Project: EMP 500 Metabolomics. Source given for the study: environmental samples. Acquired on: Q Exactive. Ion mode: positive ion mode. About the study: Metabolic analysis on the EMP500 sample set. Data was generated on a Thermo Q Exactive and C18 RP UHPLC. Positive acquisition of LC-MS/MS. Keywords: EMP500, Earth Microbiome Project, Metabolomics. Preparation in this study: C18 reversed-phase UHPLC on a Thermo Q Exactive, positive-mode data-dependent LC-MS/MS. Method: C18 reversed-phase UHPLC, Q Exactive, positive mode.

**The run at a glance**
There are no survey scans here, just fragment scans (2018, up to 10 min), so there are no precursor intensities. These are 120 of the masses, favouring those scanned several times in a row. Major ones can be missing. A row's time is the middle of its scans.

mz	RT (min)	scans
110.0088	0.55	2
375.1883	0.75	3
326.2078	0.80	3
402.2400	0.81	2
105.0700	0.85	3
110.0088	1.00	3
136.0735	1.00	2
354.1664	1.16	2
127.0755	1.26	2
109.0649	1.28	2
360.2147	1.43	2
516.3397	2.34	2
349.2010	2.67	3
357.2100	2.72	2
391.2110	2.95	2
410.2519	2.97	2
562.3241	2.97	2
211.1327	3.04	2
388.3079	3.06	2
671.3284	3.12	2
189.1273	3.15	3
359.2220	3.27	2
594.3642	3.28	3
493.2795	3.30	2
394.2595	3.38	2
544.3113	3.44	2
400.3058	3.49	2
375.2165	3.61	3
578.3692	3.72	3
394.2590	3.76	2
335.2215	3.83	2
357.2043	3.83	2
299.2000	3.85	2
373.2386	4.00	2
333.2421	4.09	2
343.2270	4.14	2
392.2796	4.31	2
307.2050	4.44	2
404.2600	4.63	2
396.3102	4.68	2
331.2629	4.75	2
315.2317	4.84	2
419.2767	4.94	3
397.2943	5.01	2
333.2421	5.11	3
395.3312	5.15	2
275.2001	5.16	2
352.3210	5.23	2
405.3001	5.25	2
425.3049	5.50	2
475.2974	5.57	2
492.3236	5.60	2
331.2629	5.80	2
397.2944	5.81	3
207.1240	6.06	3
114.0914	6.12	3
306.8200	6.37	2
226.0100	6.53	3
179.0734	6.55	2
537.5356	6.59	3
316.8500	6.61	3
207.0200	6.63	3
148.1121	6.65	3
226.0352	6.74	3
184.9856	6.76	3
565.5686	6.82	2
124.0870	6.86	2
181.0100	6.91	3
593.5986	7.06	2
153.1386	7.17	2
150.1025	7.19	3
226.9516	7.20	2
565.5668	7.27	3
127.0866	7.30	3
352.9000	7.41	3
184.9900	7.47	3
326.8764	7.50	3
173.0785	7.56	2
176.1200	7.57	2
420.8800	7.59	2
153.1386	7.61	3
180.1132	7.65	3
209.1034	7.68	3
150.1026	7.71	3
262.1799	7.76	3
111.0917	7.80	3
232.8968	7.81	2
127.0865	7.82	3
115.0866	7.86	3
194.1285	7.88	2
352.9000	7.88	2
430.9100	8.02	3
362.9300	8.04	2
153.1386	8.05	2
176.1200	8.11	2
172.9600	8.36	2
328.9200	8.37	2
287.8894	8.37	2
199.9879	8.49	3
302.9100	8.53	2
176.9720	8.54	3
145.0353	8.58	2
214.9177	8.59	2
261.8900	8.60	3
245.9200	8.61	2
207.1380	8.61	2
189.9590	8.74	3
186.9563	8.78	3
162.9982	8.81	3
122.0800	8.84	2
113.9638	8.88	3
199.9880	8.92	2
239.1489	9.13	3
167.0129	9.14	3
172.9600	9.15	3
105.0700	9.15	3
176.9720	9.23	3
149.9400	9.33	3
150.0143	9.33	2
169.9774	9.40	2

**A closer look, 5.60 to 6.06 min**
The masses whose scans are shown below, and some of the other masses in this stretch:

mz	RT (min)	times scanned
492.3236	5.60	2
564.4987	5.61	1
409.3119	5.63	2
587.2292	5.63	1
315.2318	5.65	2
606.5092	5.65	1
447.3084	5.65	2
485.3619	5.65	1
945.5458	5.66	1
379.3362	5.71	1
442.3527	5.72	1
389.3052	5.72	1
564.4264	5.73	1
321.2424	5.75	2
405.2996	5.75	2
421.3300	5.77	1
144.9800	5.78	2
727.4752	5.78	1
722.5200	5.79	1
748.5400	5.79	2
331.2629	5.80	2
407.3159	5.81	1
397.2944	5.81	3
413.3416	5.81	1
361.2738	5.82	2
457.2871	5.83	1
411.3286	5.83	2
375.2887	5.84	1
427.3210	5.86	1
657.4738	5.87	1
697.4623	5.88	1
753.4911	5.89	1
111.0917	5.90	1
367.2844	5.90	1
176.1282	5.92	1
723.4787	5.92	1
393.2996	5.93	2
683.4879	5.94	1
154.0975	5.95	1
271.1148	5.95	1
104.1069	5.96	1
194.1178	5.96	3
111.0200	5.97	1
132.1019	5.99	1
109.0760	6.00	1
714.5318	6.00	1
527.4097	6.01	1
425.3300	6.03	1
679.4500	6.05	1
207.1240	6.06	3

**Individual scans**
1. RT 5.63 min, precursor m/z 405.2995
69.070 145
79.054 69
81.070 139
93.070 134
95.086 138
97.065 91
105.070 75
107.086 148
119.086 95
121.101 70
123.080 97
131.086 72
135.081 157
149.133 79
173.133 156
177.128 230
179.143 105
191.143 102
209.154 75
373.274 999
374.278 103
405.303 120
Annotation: Ion formula C25H41O4+; adduct and structure open. Estimated probability 0.99.
Peak assignments: m/z 69.070 C5H9+; m/z 79.054 C6H7+; m/z 81.070 C6H9+; m/z 93.070 C7H9+; m/z 95.086 C7H11+; m/z 97.065 C6H9O+; m/z 105.070 C8H9+; m/z 107.086 C8H11+; m/z 119.086 C9H11+; m/z 123.080 C8H11O+; m/z 135.081 C9H11O+; m/z 149.133 C11H17+; m/z 173.133 C13H17+; m/z 177.128 C12H17O+; m/z 179.143 C12H19O+; m/z 191.143 C13H19O+; m/z 209.154 C13H21O2+; m/z 373.274 C24H37O3+ loss of CH4O; m/z 405.303 C25H41O4+ precursor

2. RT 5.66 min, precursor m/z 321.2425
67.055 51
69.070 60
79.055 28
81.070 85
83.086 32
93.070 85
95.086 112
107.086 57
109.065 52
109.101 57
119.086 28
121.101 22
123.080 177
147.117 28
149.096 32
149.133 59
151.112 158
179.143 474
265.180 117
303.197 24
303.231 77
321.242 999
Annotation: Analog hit: FA 18:3;O | [M+H-H2O]+ | delta +44.0262 | +C2H4O. 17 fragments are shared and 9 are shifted. Ion formula C20H33O3+. The scaffold is a hypothesis.
Peak assignments: m/z 67.055 C5H7+; m/z 69.070 C5H9+; m/z 79.055 C6H7+; m/z 81.070 C6H9+; m/z 83.086 C6H11+; m/z 93.070 C7H9+; m/z 95.086 C7H11+; m/z 107.086 C8H11+; m/z 109.065 C7H9O+; m/z 109.101 C8H13+; m/z 119.086 C9H11+; m/z 123.080 C8H11O+; m/z 147.117 C11H15+; m/z 149.096 C10H13O+; m/z 149.133 C11H17+; m/z 151.112 C10H15O+; m/z 179.143 C12H19O+; m/z 265.180 C16H25O3+ loss of C4H8; m/z 303.231 C20H31O2+ loss of H2O; m/z 321.242 C20H33O3+ precursor

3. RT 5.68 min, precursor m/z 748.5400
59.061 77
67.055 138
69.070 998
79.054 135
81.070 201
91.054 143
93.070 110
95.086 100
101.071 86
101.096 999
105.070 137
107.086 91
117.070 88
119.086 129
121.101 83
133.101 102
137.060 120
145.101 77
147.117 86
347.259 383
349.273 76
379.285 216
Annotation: Low-mass fragments fit 147.117 C11H15+, 119.086 C9H11+, 117.070 C9H9+, 107.086 C8H11+, 105.070 C8H9+, 101.071 C4H9N2O+, 95.086 C7H11+, 93.070 C7H9+, 91.054 C7H7+, 81.070 C6H9+, 79.054 C6H7+, 69.070 C5H9+, 67.055 C5H7+, 59.061 C2H7N2+.

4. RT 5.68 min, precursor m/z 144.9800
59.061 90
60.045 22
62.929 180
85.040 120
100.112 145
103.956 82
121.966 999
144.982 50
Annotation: Likely inorganic or metal-containing ion. This scan alone may not settle the call. Estimated probability 0.75.

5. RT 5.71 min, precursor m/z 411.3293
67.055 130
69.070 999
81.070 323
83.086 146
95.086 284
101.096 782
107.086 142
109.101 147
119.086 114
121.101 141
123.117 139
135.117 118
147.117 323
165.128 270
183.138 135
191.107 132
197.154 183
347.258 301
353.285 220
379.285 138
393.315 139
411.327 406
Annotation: Low-mass fragments fit 147.117 C11H15+, 135.117 C10H15+, 123.117 C9H15+, 119.086 C9H11+, 109.101 C8H13+, 107.086 C8H11+, 95.086 C7H11+, 83.086 C6H11+, 81.070 C6H9+, 69.070 C5H9+, 67.055 C5H7+.

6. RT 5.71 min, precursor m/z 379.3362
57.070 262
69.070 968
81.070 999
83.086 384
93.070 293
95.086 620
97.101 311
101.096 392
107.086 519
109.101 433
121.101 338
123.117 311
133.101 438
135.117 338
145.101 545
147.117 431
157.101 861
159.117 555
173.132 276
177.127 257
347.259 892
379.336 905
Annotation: Ion formula C28H43+; adduct and structure open. Estimated probability 0.96.
Peak assignments: m/z 57.070 C4H9+; m/z 69.070 C5H9+; m/z 81.070 C6H9+; m/z 83.086 C6H11+; m/z 93.070 C7H9+; m/z 95.086 C7H11+; m/z 97.101 C7H13+; m/z 107.086 C8H11+; m/z 109.101 C8H13+; m/z 123.117 C9H15+; m/z 135.117 C10H15+; m/z 147.117 C11H15+; m/z 157.101 C12H13+; m/z 159.117 C12H15+; m/z 173.132 C13H17+; m/z 379.336 C28H43+ precursor

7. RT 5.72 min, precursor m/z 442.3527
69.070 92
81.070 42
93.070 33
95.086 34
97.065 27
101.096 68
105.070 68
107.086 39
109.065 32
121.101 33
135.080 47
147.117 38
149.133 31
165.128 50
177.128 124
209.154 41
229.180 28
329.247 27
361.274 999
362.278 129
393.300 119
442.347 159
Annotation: Ion C25H48NO5+, likely [M+NH4]+ of C25H44O5; structure open. Estimated probability 0.90.
Peak assignments: m/z 69.070 C5H9+; m/z 81.070 C6H9+; m/z 101.096 C6H13O+; m/z 105.070 C8H9+; m/z 135.080 C9H11O+; m/z 165.128 C11H17O+; m/z 177.128 C12H17O+; m/z 209.154 C13H21O2+; m/z 361.274 C23H37O3+; m/z 393.300 C24H41O4+

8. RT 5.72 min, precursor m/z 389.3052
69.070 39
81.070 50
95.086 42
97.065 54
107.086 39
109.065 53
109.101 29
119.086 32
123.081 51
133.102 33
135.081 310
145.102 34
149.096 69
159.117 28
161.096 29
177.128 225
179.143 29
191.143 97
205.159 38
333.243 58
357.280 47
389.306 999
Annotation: Ion formula C25H41O3+; adduct and structure open. Estimated probability 0.98.
Peak assignments: m/z 69.070 C5H9+; m/z 81.070 C6H9+; m/z 95.086 C7H11+; m/z 97.065 C6H9O+; m/z 107.086 C8H11+; m/z 109.065 C7H9O+; m/z 109.101 C8H13+; m/z 119.086 C9H11+; m/z 123.081 C8H11O+; m/z 135.081 C9H11O+; m/z 149.096 C10H13O+; m/z 159.117 C12H15+; m/z 161.096 C11H13O+; m/z 177.128 C12H17O+; m/z 179.143 C12H19O+; m/z 191.143 C13H19O+; m/z 205.159 C14H21O+; m/z 333.243 C21H33O3+ loss of C4H8; m/z 357.280 C24H37O2+ loss of CH4O; m/z 389.306 C25H41O3+ precursor

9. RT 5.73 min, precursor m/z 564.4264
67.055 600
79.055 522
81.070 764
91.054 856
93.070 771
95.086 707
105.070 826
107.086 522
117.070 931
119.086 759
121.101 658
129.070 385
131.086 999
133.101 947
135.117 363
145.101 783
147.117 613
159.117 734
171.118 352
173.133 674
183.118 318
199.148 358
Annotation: Ion C33H58NO6+, likely [M+NH4]+ of C33H54O6; structure open. Estimated probability 0.84.
Peak assignments: m/z 67.055 C5H7+; m/z 79.055 C6H7+; m/z 81.070 C6H9+; m/z 91.054 C7H7+; m/z 93.070 C7H9+; m/z 95.086 C7H11+; m/z 105.070 C8H9+; m/z 107.086 C8H11+; m/z 117.070 C9H9+; m/z 119.086 C9H11+; m/z 129.070 C10H9+; m/z 135.117 C10H15+; m/z 147.117 C11H15+; m/z 159.117 C12H15+; m/z 171.118 C13H15+; m/z 173.133 C13H17+; m/z 183.118 C14H15+; m/z 199.148 C15H19+

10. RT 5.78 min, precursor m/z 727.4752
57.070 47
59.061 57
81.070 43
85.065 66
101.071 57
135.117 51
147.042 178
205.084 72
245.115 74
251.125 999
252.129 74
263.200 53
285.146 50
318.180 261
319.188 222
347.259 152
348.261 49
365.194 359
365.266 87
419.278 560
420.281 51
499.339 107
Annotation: Low-mass fragments fit 135.117 C10H15+, 101.071 C4H9N2O+, 59.061 C2H7N2+.

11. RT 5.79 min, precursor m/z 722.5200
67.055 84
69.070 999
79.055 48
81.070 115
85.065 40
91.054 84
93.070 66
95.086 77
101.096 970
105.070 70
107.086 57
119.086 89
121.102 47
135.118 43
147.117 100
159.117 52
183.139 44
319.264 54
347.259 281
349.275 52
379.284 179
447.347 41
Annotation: Tentative composition C41H72NO9+. Estimated probability 0.57.
Peak assignments: m/z 67.055 C5H7+; m/z 69.070 C5H9+; m/z 79.055 C6H7+; m/z 81.070 C6H9+; m/z 91.054 C7H7+; m/z 93.070 C7H9+; m/z 95.086 C7H11+; m/z 101.096 C6H13O+; m/z 105.070 C8H9+; m/z 107.086 C8H11+; m/z 119.086 C9H11+; m/z 135.118 C10H15+; m/z 147.117 C11H15+; m/z 159.117 C12H15+; m/z 183.139 C11H19O2+; m/z 319.264 C21H35O2+; m/z 347.259 C22H35O3+; m/z 349.275 C22H37O3+; m/z 379.284 C23H39O4+; m/z 447.347 C28H47O4+

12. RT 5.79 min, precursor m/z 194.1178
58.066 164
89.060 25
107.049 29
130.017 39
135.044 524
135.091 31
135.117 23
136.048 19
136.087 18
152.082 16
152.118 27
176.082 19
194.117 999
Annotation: Ion C11H16NO2+, likely [M]+ of C11H16NO2; structure open. Estimated probability 0.85.
Peak assignments: m/z 58.066 C3H8N+; m/z 107.049 C7H7O+ loss of C4H9NO; m/z 135.044 C8H7O2+ loss of C3H9N; m/z 135.117 C10H15+ loss of CHNO2; m/z 194.117 C11H16NO2+ precursor
Chance of each structure for C11H16NO2 [M]+: (4-carboxyphenyl)methyl-trimethylazanium, C[N+](C)(C)Cc1ccc(C(=O)O)cc1: 0.57; (3-carboxyphenyl)methyl-trimethylazanium, C[N+](C)(C)Cc1cccc(C(=O)O)c1: 0.06; something else: 0.37

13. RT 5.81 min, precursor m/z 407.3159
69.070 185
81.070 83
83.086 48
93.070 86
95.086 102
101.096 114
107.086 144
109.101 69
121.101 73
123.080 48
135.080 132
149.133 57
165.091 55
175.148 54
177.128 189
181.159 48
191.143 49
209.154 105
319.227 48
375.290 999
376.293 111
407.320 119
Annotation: Ion formula C25H43O4+; adduct and structure open. Estimated probability 0.97.
Peak assignments: m/z 69.070 C5H9+; m/z 81.070 C6H9+; m/z 83.086 C6H11+; m/z 93.070 C7H9+; m/z 95.086 C7H11+; m/z 101.096 C6H13O+; m/z 107.086 C8H11+; m/z 109.101 C8H13+; m/z 123.080 C8H11O+; m/z 135.080 C9H11O+; m/z 149.133 C11H17+; m/z 165.091 C10H13O2+; m/z 175.148 C13H19+; m/z 177.128 C12H17O+; m/z 181.159 C12H21O+; m/z 191.143 C13H19O+; m/z 209.154 C13H21O2+; m/z 319.227 C20H31O3+ loss of C5H12O; m/z 375.290 C24H39O3+ loss of CH4O; m/z 407.320 C25H43O4+ precursor

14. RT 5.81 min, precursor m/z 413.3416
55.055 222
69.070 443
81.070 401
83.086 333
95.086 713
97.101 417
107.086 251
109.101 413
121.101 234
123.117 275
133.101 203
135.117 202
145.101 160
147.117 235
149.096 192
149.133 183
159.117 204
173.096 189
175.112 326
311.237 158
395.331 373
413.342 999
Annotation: Ion formula C28H45O2+; adduct and structure open. Estimated probability 1.00.
Peak assignments: m/z 55.055 C4H7+; m/z 69.070 C5H9+; m/z 81.070 C6H9+; m/z 83.086 C6H11+; m/z 95.086 C7H11+; m/z 97.101 C7H13+; m/z 107.086 C8H11+; m/z 109.101 C8H13+; m/z 123.117 C9H15+; m/z 135.117 C10H15+; m/z 147.117 C11H15+; m/z 149.096 C10H13O+; m/z 149.133 C11H17+; m/z 159.117 C12H15+; m/z 173.096 C12H13O+; m/z 175.112 C12H15O+; m/z 311.237 C22H31O+; m/z 395.331 C28H43O+ loss of H2O; m/z 413.342 C28H45O2+ precursor

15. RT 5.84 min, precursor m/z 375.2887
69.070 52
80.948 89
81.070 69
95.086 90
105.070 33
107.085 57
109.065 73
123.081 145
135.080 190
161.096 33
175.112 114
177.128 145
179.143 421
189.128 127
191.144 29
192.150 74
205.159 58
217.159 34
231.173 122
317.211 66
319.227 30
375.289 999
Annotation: Ion formula C24H39O3+; adduct and structure open. Estimated probability 0.98.
Peak assignments: m/z 69.070 C5H9+; m/z 81.070 C6H9+; m/z 95.086 C7H11+; m/z 105.070 C8H9+; m/z 107.085 C8H11+; m/z 109.065 C7H9O+; m/z 123.081 C8H11O+; m/z 135.080 C9H11O+; m/z 161.096 C11H13O+; m/z 175.112 C12H15O+; m/z 177.128 C12H17O+; m/z 179.143 C12H19O+; m/z 189.128 C13H17O+; m/z 191.144 C13H19O+; m/z 192.150 C13H20O+•; m/z 205.159 C14H21O+; m/z 217.159 C15H21O+; m/z 231.173 C16H23O+; m/z 317.211 C20H29O3+ loss of C4H10; m/z 319.227 C20H31O3+ loss of C4H8; m/z 375.289 C24H39O3+ precursor

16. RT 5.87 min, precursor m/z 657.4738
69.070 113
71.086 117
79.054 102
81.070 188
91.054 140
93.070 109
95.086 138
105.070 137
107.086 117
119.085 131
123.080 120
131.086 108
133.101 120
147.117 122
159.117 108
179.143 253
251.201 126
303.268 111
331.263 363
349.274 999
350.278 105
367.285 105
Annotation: Formula candidates: C40H65O7+ 0.59. The first would be C40H64O7 as [M+H]+. Under C40H65O7+: fragments: 367.285 C22H39O4+, 349.274 C22H37O3+, 331.263 C22H35O2+, 303.268 C21H35O+, 251.201 C16H27O2+, 179.143 C12H19O+, 159.117 C12H15+, 147.117 C11H15+, 123.080 C8H11O+, 119.085 C9H11+, 107.086 C8H11+, 105.070 C8H9+, 95.086 C7H11+, 93.070 C7H9+, 91.054 C7H7+, 81.070 C6H9+, 79.054 C6H7+, 71.086 C5H11+, 69.070 C5H9+.

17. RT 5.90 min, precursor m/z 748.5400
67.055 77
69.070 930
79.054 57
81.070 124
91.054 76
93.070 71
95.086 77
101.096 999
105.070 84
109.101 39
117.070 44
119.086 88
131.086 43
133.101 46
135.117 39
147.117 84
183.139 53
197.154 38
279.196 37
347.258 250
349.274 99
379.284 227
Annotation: Low-mass fragments fit 147.117 C11H15+, 119.086 C9H11+, 105.070 C8H9+, 95.086 C7H11+, 93.070 C7H9+, 91.054 C7H7+, 81.070 C6H9+, 79.054 C6H7+, 69.070 C5H9+, 67.055 C5H7+.

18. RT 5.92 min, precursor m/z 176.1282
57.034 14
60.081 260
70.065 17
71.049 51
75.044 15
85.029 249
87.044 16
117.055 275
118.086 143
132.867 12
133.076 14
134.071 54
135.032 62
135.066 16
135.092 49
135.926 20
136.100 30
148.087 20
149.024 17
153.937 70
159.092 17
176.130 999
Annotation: Losses from the precursor: C3H9N to 117.055. Formula candidates: C8H18NO3+ 0.57. Under C8H18NO3+: fragments: 118.086 C5H12NO2+, 117.055 C5H9O3+, 87.044 C4H7O2+, 85.029 C4H5O2+, 75.044 C3H7O2+, 71.049 C4H7O+, 70.065 C4H8N+, 60.081 C3H10N+, 57.034 C3H5O+.

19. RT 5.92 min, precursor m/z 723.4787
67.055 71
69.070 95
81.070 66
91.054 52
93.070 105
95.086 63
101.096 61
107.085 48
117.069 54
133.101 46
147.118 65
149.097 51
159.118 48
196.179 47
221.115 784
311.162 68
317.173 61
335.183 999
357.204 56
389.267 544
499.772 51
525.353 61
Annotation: Low-mass fragments fit 149.097 C10H13O+, 147.118 C11H15+, 117.069 C9H9+, 95.086 C7H11+, 93.070 C7H9+, 91.054 C7H7+, 81.070 C6H9+, 69.070 C5H9+, 67.055 C5H7+. Formula candidates: C42H68NaO8+ 0.08.

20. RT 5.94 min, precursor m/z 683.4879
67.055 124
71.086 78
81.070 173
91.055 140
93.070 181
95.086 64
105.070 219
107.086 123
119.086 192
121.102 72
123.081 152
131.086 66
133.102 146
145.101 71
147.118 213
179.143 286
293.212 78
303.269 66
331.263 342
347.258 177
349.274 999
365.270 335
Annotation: Formula candidates: C42H67O7+ 0.62. The first would be C42H66O7 as [M+H]+. Under C42H67O7+: assigned product ions: 365.270 C22H37O4+, 349.274 C22H37O3+, 347.258 C22H35O3+, 331.263 C22H35O2+, 303.269 C21H35O+, 293.212 C18H29O3+, 179.143 C12H19O+, 147.118 C11H15+, 123.081 C8H11O+, 119.086 C9H11+, 107.086 C8H11+, 105.070 C8H9+, 95.086 C7H11+, 93.070 C7H9+, 91.055 C7H7+, 81.070 C6H9+, 71.086 C5H11+, 67.055 C5H7+.

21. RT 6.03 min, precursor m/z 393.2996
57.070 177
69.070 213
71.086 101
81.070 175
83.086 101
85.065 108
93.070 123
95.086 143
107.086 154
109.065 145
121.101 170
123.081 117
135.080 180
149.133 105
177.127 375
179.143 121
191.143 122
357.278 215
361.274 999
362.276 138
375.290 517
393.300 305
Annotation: Ion formula C24H41O4+; adduct and structure open. This scan alone may not settle the call. Estimated probability 0.95.
Peak assignments: m/z 57.070 C4H9+; m/z 69.070 C5H9+; m/z 71.086 C5H11+; m/z 81.070 C6H9+; m/z 83.086 C6H11+; m/z 85.065 C5H9O+; m/z 93.070 C7H9+; m/z 95.086 C7H11+; m/z 107.086 C8H11+; m/z 109.065 C7H9O+; m/z 123.081 C8H11O+; m/z 135.080 C9H11O+; m/z 149.133 C11H17+; m/z 177.127 C12H17O+; m/z 179.143 C12H19O+; m/z 191.143 C13H19O+; m/z 357.278 C24H37O2+ loss of 2 H2O; m/z 361.274 C23H37O3+ loss of CH4O; m/z 375.290 C24H39O3+ loss of H2O; m/z 393.300 C24H41O4+ precursor

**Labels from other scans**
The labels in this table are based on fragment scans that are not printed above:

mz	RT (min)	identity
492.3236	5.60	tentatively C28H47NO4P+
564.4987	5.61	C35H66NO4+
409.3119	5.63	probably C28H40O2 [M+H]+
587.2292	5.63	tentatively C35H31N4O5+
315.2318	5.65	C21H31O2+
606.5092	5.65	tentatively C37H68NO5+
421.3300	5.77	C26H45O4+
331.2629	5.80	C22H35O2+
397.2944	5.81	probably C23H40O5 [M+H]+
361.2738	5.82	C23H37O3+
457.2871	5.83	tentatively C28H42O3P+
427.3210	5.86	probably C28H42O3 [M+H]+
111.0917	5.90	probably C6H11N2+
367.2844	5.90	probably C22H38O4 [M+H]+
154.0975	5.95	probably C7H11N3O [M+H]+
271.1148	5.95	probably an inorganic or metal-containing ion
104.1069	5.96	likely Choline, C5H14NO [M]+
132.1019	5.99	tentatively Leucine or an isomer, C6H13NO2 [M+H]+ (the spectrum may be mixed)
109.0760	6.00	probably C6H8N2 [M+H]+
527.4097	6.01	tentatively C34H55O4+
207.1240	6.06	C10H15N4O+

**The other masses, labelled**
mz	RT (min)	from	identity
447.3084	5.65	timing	probably [M+Na]+ of the molecule that gives 442.3527 (C25H44O5)
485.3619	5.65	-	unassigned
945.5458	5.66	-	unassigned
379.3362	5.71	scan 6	C28H43+
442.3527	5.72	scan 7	probably C25H44O5 [M+NH4]+
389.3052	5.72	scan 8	C25H41O3+
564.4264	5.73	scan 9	probably C33H54O6 [M+NH4]+
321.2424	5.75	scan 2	C20H33O3+
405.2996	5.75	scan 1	C25H41O4+
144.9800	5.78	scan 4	probably an inorganic or metal-containing ion
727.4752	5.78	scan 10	unassigned
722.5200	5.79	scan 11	tentatively C41H72NO9+
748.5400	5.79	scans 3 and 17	unassigned
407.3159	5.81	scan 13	C25H43O4+
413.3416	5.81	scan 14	C28H45O2+
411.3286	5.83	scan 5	unassigned
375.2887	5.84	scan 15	C24H39O3+
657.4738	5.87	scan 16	unassigned
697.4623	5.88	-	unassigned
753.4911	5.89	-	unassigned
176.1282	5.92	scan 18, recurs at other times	unassigned (perhaps background, or a peak's tail)
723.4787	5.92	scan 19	unassigned
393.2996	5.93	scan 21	probably C24H41O4+
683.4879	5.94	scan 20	unassigned
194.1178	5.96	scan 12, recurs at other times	probably C11H16NO2 [M]+ (perhaps background, or a peak's tail)
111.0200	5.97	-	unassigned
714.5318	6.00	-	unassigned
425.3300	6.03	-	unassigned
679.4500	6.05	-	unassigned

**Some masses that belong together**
- At 5.72 min, 2 masses probably come from one molecule, C25H44O5: 442.3527 [M+NH4]+ and 447.3084 [M+Na]+.